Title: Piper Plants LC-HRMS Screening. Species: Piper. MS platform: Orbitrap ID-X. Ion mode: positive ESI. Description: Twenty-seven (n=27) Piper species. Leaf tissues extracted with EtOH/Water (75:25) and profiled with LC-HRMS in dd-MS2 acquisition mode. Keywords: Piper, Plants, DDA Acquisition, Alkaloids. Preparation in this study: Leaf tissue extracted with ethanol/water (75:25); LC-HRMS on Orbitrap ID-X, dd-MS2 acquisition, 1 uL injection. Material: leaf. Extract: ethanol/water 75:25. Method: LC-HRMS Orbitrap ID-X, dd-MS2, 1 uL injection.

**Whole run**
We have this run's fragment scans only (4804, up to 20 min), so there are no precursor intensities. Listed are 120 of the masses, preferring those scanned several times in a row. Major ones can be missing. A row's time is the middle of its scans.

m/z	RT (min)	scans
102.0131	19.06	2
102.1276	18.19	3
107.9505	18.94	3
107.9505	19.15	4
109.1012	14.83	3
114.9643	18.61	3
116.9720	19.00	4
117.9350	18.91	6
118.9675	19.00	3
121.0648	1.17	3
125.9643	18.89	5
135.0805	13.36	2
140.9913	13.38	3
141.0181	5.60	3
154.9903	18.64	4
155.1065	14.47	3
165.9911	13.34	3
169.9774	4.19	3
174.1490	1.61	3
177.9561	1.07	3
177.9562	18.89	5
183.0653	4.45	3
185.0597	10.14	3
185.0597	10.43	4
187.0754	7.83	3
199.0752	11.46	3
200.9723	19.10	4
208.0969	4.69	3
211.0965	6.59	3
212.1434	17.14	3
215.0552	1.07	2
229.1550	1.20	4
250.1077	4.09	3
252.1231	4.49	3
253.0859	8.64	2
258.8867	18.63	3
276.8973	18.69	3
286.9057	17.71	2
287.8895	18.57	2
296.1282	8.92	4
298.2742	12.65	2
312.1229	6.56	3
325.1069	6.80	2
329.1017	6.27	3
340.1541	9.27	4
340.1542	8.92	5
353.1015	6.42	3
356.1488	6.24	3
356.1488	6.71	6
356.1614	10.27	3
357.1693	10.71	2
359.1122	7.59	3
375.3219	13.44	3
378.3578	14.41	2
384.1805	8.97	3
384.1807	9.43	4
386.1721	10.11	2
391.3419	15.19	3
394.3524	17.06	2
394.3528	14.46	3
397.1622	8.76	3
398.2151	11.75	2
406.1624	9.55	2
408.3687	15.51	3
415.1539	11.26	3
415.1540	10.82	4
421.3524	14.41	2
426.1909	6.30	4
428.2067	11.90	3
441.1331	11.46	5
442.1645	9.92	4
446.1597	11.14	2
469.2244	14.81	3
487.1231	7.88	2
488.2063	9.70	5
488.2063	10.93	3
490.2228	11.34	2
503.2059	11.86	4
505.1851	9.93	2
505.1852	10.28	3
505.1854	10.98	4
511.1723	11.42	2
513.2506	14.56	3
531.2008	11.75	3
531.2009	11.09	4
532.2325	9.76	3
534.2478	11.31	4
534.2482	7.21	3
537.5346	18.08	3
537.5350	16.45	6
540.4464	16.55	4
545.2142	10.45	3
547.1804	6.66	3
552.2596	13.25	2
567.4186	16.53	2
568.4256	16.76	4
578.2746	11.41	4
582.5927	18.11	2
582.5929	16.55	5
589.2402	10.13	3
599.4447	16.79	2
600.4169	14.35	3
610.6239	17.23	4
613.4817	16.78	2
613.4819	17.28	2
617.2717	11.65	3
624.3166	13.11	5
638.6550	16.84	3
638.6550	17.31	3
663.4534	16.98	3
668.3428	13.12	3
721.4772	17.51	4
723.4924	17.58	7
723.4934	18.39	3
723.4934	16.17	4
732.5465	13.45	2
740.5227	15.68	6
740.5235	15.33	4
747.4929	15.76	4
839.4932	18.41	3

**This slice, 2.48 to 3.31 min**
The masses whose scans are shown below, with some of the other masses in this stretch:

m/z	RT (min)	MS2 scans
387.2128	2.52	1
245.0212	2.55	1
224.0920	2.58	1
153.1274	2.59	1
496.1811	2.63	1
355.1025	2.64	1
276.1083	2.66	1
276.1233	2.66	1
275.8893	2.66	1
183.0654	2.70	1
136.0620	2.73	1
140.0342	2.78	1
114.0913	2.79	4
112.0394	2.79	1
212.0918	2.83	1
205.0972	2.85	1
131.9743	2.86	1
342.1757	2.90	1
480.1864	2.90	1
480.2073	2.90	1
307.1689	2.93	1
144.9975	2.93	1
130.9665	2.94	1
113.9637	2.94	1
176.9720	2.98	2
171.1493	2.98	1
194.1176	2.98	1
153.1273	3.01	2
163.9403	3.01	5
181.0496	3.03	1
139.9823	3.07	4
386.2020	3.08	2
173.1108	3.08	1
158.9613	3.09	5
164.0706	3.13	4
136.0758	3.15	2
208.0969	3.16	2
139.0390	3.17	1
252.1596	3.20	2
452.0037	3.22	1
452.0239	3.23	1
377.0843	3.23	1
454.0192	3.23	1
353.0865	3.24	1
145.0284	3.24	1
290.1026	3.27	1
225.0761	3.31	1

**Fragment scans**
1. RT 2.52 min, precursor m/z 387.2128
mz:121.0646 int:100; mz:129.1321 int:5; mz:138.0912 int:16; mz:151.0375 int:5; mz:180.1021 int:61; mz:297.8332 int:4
Likely formula C18H27NO7 ([M+NH4]+, ion C18H31N2O7+). Estimated probability 0.74.
Peaks:
- 121.0646 = C8H9O+
- 138.0912 = C8H12NO+
- 180.1021 = C10H14NO2+

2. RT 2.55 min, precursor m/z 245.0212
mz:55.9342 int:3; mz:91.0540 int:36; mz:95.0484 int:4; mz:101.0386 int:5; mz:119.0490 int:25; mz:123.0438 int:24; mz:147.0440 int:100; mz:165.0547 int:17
Tentative composition C11H10KO4+. This ion alone may not settle the call. Estimated probability 0.87.
Peaks:
- 91.0540 = C7H7+
- 101.0386 = C8H5+
- 119.0490 = C8H7O+
- 123.0438 = C7H7O2+
- 147.0440 = C9H7O2+
- 165.0547 = C9H9O3+

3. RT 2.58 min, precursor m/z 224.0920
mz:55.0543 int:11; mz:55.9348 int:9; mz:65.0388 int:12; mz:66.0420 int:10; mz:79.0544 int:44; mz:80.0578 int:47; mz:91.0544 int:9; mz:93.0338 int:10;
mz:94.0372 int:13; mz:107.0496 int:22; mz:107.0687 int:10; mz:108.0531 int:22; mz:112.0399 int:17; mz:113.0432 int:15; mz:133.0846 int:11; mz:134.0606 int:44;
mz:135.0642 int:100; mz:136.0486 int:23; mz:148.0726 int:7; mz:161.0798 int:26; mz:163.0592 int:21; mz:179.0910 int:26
Likely formula C11H13NO4 ([M+H]+, ion C11H14NO4+). Estimated probability 0.80.
Peaks:
- 55.0543 = C4H7+
- 65.0388 = C5H5+
- 79.0544 = C6H7+
- 91.0544 = C7H7+
- 93.0338 = C6H5O+
- 107.0496 = C7H7O+
- 112.0399 = C5H6NO2+
- 134.0606 = C8H8NO+
- 135.0642 = C5H11O4+

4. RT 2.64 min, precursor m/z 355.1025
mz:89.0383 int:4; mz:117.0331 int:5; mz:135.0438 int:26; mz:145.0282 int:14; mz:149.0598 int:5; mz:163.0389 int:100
Chlorogenic Acid, C16H18O9, [M+H]+, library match (level 2). SMILES O=C(C=Cc1ccc(O)c(O)c1)OC1CC(O)(C(=O)O)CC(O)C1O The isomer Cryptochlorogenic acid (O=C(C=Cc1ccc(O)c(O)c1)OC1C(O)CC(O)(C(=O)O)CC1O) fits about as well.
Peaks:
- 89.0383 = C7H5+
- 117.0331 = C8H5O+
- 135.0438 = C8H7O2+
- 145.0282 = C9H5O2+
- 163.0389 = C9H7O3+

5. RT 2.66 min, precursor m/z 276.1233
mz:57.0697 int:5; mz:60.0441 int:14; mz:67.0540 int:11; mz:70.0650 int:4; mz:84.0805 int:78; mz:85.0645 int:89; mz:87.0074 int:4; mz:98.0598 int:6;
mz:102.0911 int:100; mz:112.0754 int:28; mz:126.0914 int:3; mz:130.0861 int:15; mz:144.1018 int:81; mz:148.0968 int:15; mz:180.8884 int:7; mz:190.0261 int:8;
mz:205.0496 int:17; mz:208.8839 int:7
Ion formula C15H18NO4+; adduct and structure open. Estimated probability 0.99.
Peaks:
- 57.0697 = C4H9+
- 60.0441 = C2H6NO+
- 67.0540 = C5H7+
- 70.0650 = C4H8N+
- 84.0805 = C5H10N+
- 85.0645 = C5H9O+
- 98.0598 = C5H8NO+
- 102.0911 = C5H12NO+
- 112.0754 = C6H10NO+
- 130.0861 = C6H12NO2+
- 144.1018 = C7H14NO2+
- 205.0496 = C11H9O4+

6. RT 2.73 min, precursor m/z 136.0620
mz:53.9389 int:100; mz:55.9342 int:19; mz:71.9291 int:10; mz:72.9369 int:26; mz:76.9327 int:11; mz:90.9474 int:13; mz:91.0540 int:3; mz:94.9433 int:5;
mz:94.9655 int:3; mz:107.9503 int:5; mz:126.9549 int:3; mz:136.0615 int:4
Tentative composition C5H6N5+. Much of the strong signal is not assigned to this ion.

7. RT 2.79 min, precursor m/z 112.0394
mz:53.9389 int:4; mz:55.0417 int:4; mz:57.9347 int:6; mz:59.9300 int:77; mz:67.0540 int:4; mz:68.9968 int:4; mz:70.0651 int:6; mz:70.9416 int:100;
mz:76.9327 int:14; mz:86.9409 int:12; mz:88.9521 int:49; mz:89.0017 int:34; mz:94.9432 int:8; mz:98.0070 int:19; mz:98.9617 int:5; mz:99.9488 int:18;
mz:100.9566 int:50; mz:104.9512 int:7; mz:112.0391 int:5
Tentative composition C5H6NO2+. May be an in-source fragment. Much of the strong signal is not assigned to this ion.

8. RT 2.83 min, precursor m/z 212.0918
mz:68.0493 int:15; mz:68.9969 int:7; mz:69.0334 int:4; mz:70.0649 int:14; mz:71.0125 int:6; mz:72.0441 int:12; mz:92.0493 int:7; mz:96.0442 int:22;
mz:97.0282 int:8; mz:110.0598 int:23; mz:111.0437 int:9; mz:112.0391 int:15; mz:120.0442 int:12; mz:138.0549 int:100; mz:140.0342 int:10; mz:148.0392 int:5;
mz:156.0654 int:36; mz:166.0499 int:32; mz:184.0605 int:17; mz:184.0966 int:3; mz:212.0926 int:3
Likely formula C10H13NO4 ([M+H]+, ion C10H14NO4+). Estimated probability 0.98.
Peaks:
- 68.0493 = C4H6N+
- 68.9969 = C3HO2+
- 69.0334 = C4H5O+
- 70.0649 = C4H8N+
- 71.0125 = C3H3O2+
- 72.0441 = C3H6NO+
- 92.0493 = C6H6N+
- 96.0442 = C5H6NO+
- 97.0282 = C5H5O2+
- 110.0598 = C6H8NO+
- 111.0437 = C6H7O2+
- 112.0391 = C5H6NO2+
- 120.0442 = C7H6NO+
- 138.0549 = C7H8NO2+
- 140.0342 = C6H6NO3+
- 148.0392 = C8H6NO2+
- 156.0654 = C7H10NO3+
- 166.0499 = C8H8NO3+
- 184.0605 = C8H10NO4+
- 212.0926 = C10H14NO4+ (precursor)

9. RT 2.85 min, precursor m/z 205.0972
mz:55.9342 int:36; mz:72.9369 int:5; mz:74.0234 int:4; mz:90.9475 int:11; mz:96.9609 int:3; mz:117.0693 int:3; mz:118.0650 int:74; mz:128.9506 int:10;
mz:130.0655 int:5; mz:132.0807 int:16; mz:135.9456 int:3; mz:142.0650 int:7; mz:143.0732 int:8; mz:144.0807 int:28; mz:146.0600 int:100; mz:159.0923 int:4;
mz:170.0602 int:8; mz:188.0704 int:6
Tryptophan, C11H12N2O2, [M+H]+, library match (level 2). SMILES NC(Cc1c[nH]c2ccccc12)C(=O)O Regioisomers cannot be ruled out by MS2. (Indoles and derivatives).
Peaks:
- 74.0234 = C2H4NO2+
- 117.0693 = C9H9+
- 118.0650 = C8H8N+
- 130.0655 = C9H8N+ indolylmethyl (quinolinium)
- 132.0807 = C9H10N+
- 142.0650 = C10H8N+
- 144.0807 = C10H10N+
- 146.0600 = C9H8NO+
- 170.0602 = C11H8NO+
- 188.0704 = C11H10NO2+

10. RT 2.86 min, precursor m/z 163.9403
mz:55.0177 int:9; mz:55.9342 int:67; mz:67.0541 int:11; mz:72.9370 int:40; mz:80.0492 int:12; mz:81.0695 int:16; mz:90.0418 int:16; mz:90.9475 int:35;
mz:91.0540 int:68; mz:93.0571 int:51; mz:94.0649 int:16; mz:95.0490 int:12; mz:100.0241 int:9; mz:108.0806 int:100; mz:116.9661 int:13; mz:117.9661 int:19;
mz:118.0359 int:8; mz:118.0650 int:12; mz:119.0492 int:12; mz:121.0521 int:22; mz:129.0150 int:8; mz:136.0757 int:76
Likely iron adduct ion: FeC2H4O5+. This scan alone may not settle the call. Estimated probability 0.85.

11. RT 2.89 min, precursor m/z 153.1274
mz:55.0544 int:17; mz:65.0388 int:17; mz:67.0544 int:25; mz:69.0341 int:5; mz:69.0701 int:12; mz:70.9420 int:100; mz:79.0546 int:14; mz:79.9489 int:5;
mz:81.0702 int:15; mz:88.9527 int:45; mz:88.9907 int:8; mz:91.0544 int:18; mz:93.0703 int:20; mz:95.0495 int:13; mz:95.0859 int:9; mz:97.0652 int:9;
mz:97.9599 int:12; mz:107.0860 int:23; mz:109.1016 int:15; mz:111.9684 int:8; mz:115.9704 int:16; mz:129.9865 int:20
Likely formula C10H16O ([M+H]+, ion C10H17O+). Much of the strong signal is not assigned to this ion.

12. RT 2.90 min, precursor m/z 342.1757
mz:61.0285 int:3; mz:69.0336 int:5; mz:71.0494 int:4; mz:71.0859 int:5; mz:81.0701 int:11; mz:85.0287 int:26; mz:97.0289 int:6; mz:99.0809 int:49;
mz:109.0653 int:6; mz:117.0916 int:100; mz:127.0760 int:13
Likely formula C13H24O9 ([M+NH4]+, ion C13H28NO9+). Estimated probability 0.95. Class: Fatty Acyls.
Peaks:
- 69.0336 = C4H5O+
- 71.0859 = C5H11+
- 81.0701 = C6H9+
- 85.0287 = C4H5O2+
- 97.0289 = C5H5O2+
- 99.0809 = C6H11O+
- 109.0653 = C7H9O+
- 117.0916 = C6H13O2+
- 127.0760 = C7H11O2+

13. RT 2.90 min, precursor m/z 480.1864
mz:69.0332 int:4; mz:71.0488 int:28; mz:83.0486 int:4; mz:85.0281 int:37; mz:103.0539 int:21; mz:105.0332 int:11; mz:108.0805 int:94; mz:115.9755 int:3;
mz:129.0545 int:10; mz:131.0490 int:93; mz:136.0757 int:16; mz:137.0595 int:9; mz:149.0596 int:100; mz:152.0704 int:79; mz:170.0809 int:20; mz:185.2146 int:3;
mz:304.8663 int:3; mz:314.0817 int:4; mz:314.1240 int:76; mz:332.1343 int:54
Ion formula C23H30NO10+; adduct and structure open. Estimated probability 0.95.
Peaks:
- 71.0488 = C4H7O+
- 83.0486 = C5H7O+
- 85.0281 = C4H5O2+
- 103.0539 = C8H7+
- 105.0332 = C7H5O+
- 108.0805 = C7H10N+
- 129.0545 = C6H9O3+
- 131.0490 = C9H7O+
- 136.0757 = C8H10NO+
- 137.0595 = C8H9O2+
- 149.0596 = C9H9O2+
- 152.0704 = C8H10NO2+
- 170.0809 = C8H12NO3+
- 332.1343 = C14H22NO8+

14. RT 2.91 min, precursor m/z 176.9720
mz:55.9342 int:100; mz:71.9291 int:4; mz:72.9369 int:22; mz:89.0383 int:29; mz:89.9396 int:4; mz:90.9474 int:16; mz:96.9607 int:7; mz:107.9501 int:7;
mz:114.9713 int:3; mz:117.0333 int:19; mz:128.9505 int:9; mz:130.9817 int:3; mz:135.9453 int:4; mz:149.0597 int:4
Likely inorganic or metal-containing ion. Estimated probability 0.80.

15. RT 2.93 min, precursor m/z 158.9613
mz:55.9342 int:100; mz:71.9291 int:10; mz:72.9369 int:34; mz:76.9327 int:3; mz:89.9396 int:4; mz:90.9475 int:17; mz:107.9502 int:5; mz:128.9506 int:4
Likely salt cluster ion. Estimated probability 0.80.

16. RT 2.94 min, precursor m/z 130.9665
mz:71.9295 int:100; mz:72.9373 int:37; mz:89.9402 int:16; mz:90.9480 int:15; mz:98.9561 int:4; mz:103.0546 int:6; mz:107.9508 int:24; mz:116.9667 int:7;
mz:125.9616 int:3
Likely inorganic or metal-containing ion. Estimated probability 0.80.

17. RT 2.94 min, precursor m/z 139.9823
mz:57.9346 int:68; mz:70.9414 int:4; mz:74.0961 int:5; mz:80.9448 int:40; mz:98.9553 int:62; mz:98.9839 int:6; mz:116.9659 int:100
Likely inorganic or metal-containing ion. Estimated probability 0.80.

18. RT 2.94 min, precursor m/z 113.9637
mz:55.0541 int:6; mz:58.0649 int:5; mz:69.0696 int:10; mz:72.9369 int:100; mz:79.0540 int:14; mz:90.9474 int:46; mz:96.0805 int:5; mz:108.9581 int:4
Likely iron adduct ion: FeC2H4NO+. Estimated probability 0.97.

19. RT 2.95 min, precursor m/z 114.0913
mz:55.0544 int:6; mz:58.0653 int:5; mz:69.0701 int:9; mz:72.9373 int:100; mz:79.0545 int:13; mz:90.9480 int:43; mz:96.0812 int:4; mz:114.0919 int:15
Tentative composition C6H12NO+. Much of the strong signal is not assigned to this ion.

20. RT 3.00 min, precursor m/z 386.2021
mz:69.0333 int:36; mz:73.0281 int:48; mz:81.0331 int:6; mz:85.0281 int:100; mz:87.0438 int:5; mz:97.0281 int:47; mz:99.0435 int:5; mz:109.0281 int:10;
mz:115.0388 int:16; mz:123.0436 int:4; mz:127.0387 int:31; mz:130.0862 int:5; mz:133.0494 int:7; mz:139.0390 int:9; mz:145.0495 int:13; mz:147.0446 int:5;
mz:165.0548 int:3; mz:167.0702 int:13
Likely formula C15H28O10 ([M+NH4]+, ion C15H32NO10+). Estimated probability 0.97.
Peaks:
- 69.0333 = C4H5O+
- 73.0281 = C3H5O2+
- 81.0331 = C5H5O+
- 85.0281 = C4H5O2+
- 87.0438 = C4H7O2+
- 97.0281 = C5H5O2+
- 99.0435 = C5H7O2+
- 109.0281 = C6H5O2+
- 115.0388 = C5H7O3+
- 123.0436 = C7H7O2+
- 127.0387 = C6H7O3+
- 133.0494 = C5H9O4+
- 139.0390 = C7H7O3+
- 145.0495 = C6H9O4+
- 147.0446 = C9H7O2+
- 167.0702 = C9H11O3+

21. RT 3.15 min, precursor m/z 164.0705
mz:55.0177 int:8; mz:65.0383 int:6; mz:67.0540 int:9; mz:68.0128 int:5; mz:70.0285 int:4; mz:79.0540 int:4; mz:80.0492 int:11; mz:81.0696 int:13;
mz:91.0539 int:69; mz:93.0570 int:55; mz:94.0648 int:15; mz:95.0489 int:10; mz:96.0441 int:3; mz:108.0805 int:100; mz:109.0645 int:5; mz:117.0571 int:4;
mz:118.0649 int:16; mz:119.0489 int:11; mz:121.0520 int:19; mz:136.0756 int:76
Level 3: related to the [M+H]+ ion of 7-Amino-4-methylcoumarin, Cc1cc(=O)oc2cc(N)ccc12, with -C (-12.0000 Da). (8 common, 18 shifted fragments) Ion C9H10NO2+, neutral C9H9NO2. Treat the relationship as a lead only.
Peaks:
- 55.0177 = C3H3O+
- 65.0383 = C5H5+
- 67.0540 = C5H7+
- 68.0128 = C3H2NO+
- 79.0540 = C6H7+
- 80.0492 = C5H6N+
- 81.0696 = C6H9+
- 91.0539 = C7H7+
- 93.0570 = C6H7N+•
- 94.0648 = C6H8N+
- 95.0489 = C6H7O+
- 108.0805 = C7H10N+
- 109.0645 = C7H9O+
- 118.0649 = C8H8N+
- 119.0489 = C8H7O+
- 121.0520 = C7H7NO+•
- 136.0756 = C8H10NO+

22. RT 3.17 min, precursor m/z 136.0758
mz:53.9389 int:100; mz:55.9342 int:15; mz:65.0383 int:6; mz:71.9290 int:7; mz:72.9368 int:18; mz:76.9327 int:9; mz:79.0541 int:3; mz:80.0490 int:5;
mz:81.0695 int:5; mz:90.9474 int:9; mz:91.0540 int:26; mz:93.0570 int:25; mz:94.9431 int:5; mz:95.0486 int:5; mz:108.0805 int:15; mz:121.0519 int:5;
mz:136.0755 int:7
Ion formula C8H10NO+; adduct and structure open. Much of the strong signal is not assigned to this ion.

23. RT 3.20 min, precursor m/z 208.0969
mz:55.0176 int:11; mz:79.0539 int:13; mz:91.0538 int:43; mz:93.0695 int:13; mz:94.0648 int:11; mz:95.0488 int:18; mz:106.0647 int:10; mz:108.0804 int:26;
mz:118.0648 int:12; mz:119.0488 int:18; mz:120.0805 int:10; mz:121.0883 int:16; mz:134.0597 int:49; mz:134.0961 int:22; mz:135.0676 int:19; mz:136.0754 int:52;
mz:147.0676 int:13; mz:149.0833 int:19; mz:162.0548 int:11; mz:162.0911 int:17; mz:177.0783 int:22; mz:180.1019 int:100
Likely formula C11H13NO3 ([M+H]+, ion C11H14NO3+). Estimated probability 0.82.
Peaks:
- 55.0176 = C3H3O+
- 79.0539 = C6H7+
- 91.0538 = C7H7+
- 93.0695 = C7H9+
- 94.0648 = C6H8N+
- 95.0488 = C6H7O+
- 106.0647 = C7H8N+
- 108.0804 = C7H10N+
- 118.0648 = C8H8N+
- 119.0488 = C8H7O+
- 120.0805 = C8H10N+
- 121.0883 = C8H11N+•
- 134.0597 = C8H8NO+
- 134.0961 = C9H12N+
- 135.0676 = C8H9NO+•
- 136.0754 = C8H10NO+
- 147.0676 = C9H9NO+•
- 149.0833 = C9H11NO+•
- 162.0548 = C9H8NO2+
- 162.0911 = C10H12NO+
- 177.0783 = C10H11NO2+•
- 180.1019 = C10H14NO2+

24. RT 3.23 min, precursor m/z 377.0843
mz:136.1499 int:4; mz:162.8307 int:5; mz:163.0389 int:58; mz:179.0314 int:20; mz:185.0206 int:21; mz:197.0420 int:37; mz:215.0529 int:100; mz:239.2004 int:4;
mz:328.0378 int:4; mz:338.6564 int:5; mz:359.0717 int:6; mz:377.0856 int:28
Neutral formula C16H18O9 ([M+Na]+); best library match Chlorogenic Acid, SMILES O=C(C=Cc1ccc(O)c(O)c1)OC1CC(O)(C(=O)O)CC(O)C1O. A positional isomer or stereoisomer could give the same spectrum.
Peaks:
- 163.0389 = C9H7O3+ caffeoyl acylium
- 179.0314 = C7H8NaO4+
- 185.0206 = C9H6NaO3+
- 197.0420 = C7H10NaO5+
- 215.0529 = C7H12NaO6+
- 359.0717 = C16H16NaO8+
- 377.0856 = C16H18NaO9+ (precursor)

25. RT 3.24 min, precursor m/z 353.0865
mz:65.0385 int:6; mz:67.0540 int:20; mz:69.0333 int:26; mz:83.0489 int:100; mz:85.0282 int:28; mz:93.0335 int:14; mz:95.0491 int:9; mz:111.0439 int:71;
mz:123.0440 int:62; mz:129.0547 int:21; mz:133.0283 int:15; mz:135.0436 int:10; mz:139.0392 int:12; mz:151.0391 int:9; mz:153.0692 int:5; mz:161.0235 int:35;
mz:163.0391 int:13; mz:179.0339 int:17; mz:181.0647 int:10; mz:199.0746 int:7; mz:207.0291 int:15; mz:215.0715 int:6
Likely formula C16H16O9 ([M+H]+, ion C16H17O9+). Estimated probability 0.85.
Ranked candidates for C16H16O9 [M+H]+:
- Chlorogenoquinone (Not validated), O=C(C=CC1=CC(=O)C(=O)C=C1)OC1CC(O)(C(=O)O)CC(O)C1O, p=0.17
- none of these, p=0.83
Peaks:
- 65.0385 = C5H5+
- 67.0540 = C5H7+
- 69.0333 = C4H5O+
- 83.0489 = C5H7O+
- 85.0282 = C4H5O2+
- 93.0335 = C6H5O+
- 95.0491 = C6H7O+
- 111.0439 = C6H7O2+
- 123.0440 = C7H7O2+
- 129.0547 = C6H9O3+
- 133.0283 = C8H5O2+
- 135.0436 = C8H7O2+
- 139.0392 = C7H7O3+
- 151.0391 = C8H7O3+
- 153.0692 = C12H9+
- 161.0235 = C9H5O3+
- 163.0391 = C9H7O3+
- 179.0339 = C9H7O4+
- 181.0647 = C13H9O+
- 199.0746 = C13H11O2+
- 207.0291 = C10H7O5+

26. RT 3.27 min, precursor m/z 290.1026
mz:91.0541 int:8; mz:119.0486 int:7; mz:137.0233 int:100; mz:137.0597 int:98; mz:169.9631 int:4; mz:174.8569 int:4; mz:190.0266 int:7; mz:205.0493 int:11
Ion formula C15H16NO5+; adduct and structure open. Estimated probability 1.00.
Peaks:
- 91.0541 = C7H7+
- 119.0486 = C8H7O+
- 137.0233 = C7H5O3+
- 137.0597 = C8H9O2+
- 205.0493 = C11H9O4+

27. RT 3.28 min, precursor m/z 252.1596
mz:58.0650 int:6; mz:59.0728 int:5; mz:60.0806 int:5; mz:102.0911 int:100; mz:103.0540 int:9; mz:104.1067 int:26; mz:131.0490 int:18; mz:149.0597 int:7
Likely formula C14H22NO3 ([M]+, ion C14H22NO3+). Estimated probability 0.94.
Ranked candidates for C14H22NO3 [M]+:
- C[N+](C)(C)CCOCC=Cc1ccc(O)c(O)c1 (in silico), p=0.11
- none of these, p=0.89
Peaks:
- 58.0650 = C3H8N+
- 60.0806 = C3H10N+
- 102.0911 = C5H12NO+
- 103.0540 = C8H7+
- 104.1067 = C5H14NO+
- 131.0490 = C9H7O+
- 149.0597 = C9H9O2+

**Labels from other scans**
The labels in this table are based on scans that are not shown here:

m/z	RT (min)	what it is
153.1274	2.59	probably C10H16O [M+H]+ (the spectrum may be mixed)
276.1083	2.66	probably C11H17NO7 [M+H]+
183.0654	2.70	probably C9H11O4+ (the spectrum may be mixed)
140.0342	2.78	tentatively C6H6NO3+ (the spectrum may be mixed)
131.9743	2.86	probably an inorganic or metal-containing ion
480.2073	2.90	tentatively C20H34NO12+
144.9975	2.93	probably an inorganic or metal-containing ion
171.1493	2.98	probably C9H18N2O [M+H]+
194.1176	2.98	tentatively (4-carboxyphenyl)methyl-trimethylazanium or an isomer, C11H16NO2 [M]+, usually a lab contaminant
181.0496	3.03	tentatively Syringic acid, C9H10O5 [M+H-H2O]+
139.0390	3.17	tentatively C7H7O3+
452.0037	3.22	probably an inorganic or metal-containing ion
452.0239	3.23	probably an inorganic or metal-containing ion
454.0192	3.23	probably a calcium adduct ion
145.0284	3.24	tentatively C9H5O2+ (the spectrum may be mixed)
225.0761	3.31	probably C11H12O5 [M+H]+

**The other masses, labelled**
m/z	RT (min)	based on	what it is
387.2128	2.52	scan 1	probably C18H27NO7 [M+NH4]+
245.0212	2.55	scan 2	tentatively C11H10KO4+
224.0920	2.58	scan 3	probably C11H13NO4 [M+H]+
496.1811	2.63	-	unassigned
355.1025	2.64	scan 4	putatively Chlorogenic Acid or an isomer, C16H18O9 [M+H]+
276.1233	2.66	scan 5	C15H18NO4+
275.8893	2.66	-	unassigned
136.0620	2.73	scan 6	tentatively C5H6N5+ (the spectrum may be mixed)
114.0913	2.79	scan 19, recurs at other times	tentatively C6H12NO+ (the spectrum may be mixed) (perhaps background, or a peak's tail)
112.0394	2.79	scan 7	tentatively C5H6NO2+ (the spectrum may be mixed)
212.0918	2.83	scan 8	probably C10H13NO4 [M+H]+
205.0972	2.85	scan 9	putatively Tryptophan, C11H12N2O2 [M+H]+
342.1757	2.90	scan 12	probably C13H24O9 [M+NH4]+
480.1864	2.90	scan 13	C23H30NO10+
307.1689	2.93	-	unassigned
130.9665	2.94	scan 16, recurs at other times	probably an inorganic or metal-containing ion (perhaps background, or a peak's tail)
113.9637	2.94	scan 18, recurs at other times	probably an iron adduct ion (perhaps background, or a peak's tail)
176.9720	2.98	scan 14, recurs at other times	probably an inorganic or metal-containing ion (perhaps background, or a peak's tail)
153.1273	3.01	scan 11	probably C10H16O [M+H]+ (the spectrum may be mixed)
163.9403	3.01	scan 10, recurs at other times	probably an iron adduct ion (perhaps background, or a peak's tail)
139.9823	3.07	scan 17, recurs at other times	probably an inorganic or metal-containing ion (perhaps background, or a peak's tail)
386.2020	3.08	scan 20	probably C15H28O10 [M+NH4]+
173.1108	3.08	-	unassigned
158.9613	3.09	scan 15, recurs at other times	probably a salt cluster ion (perhaps background, or a peak's tail)
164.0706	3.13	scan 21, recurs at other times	probably C9H9NO2 [M+H]+ (perhaps background, or a peak's tail)
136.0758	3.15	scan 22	probably C8H10NO+ (the spectrum may be mixed)
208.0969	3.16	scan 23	probably C11H13NO3 [M+H]+
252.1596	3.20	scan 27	probably C14H22NO3 [M]+
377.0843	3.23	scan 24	putatively Chlorogenic Acid, C16H18O9 [M+Na]+
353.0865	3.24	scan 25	probably C16H16O9 [M+H]+
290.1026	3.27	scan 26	C15H16NO5+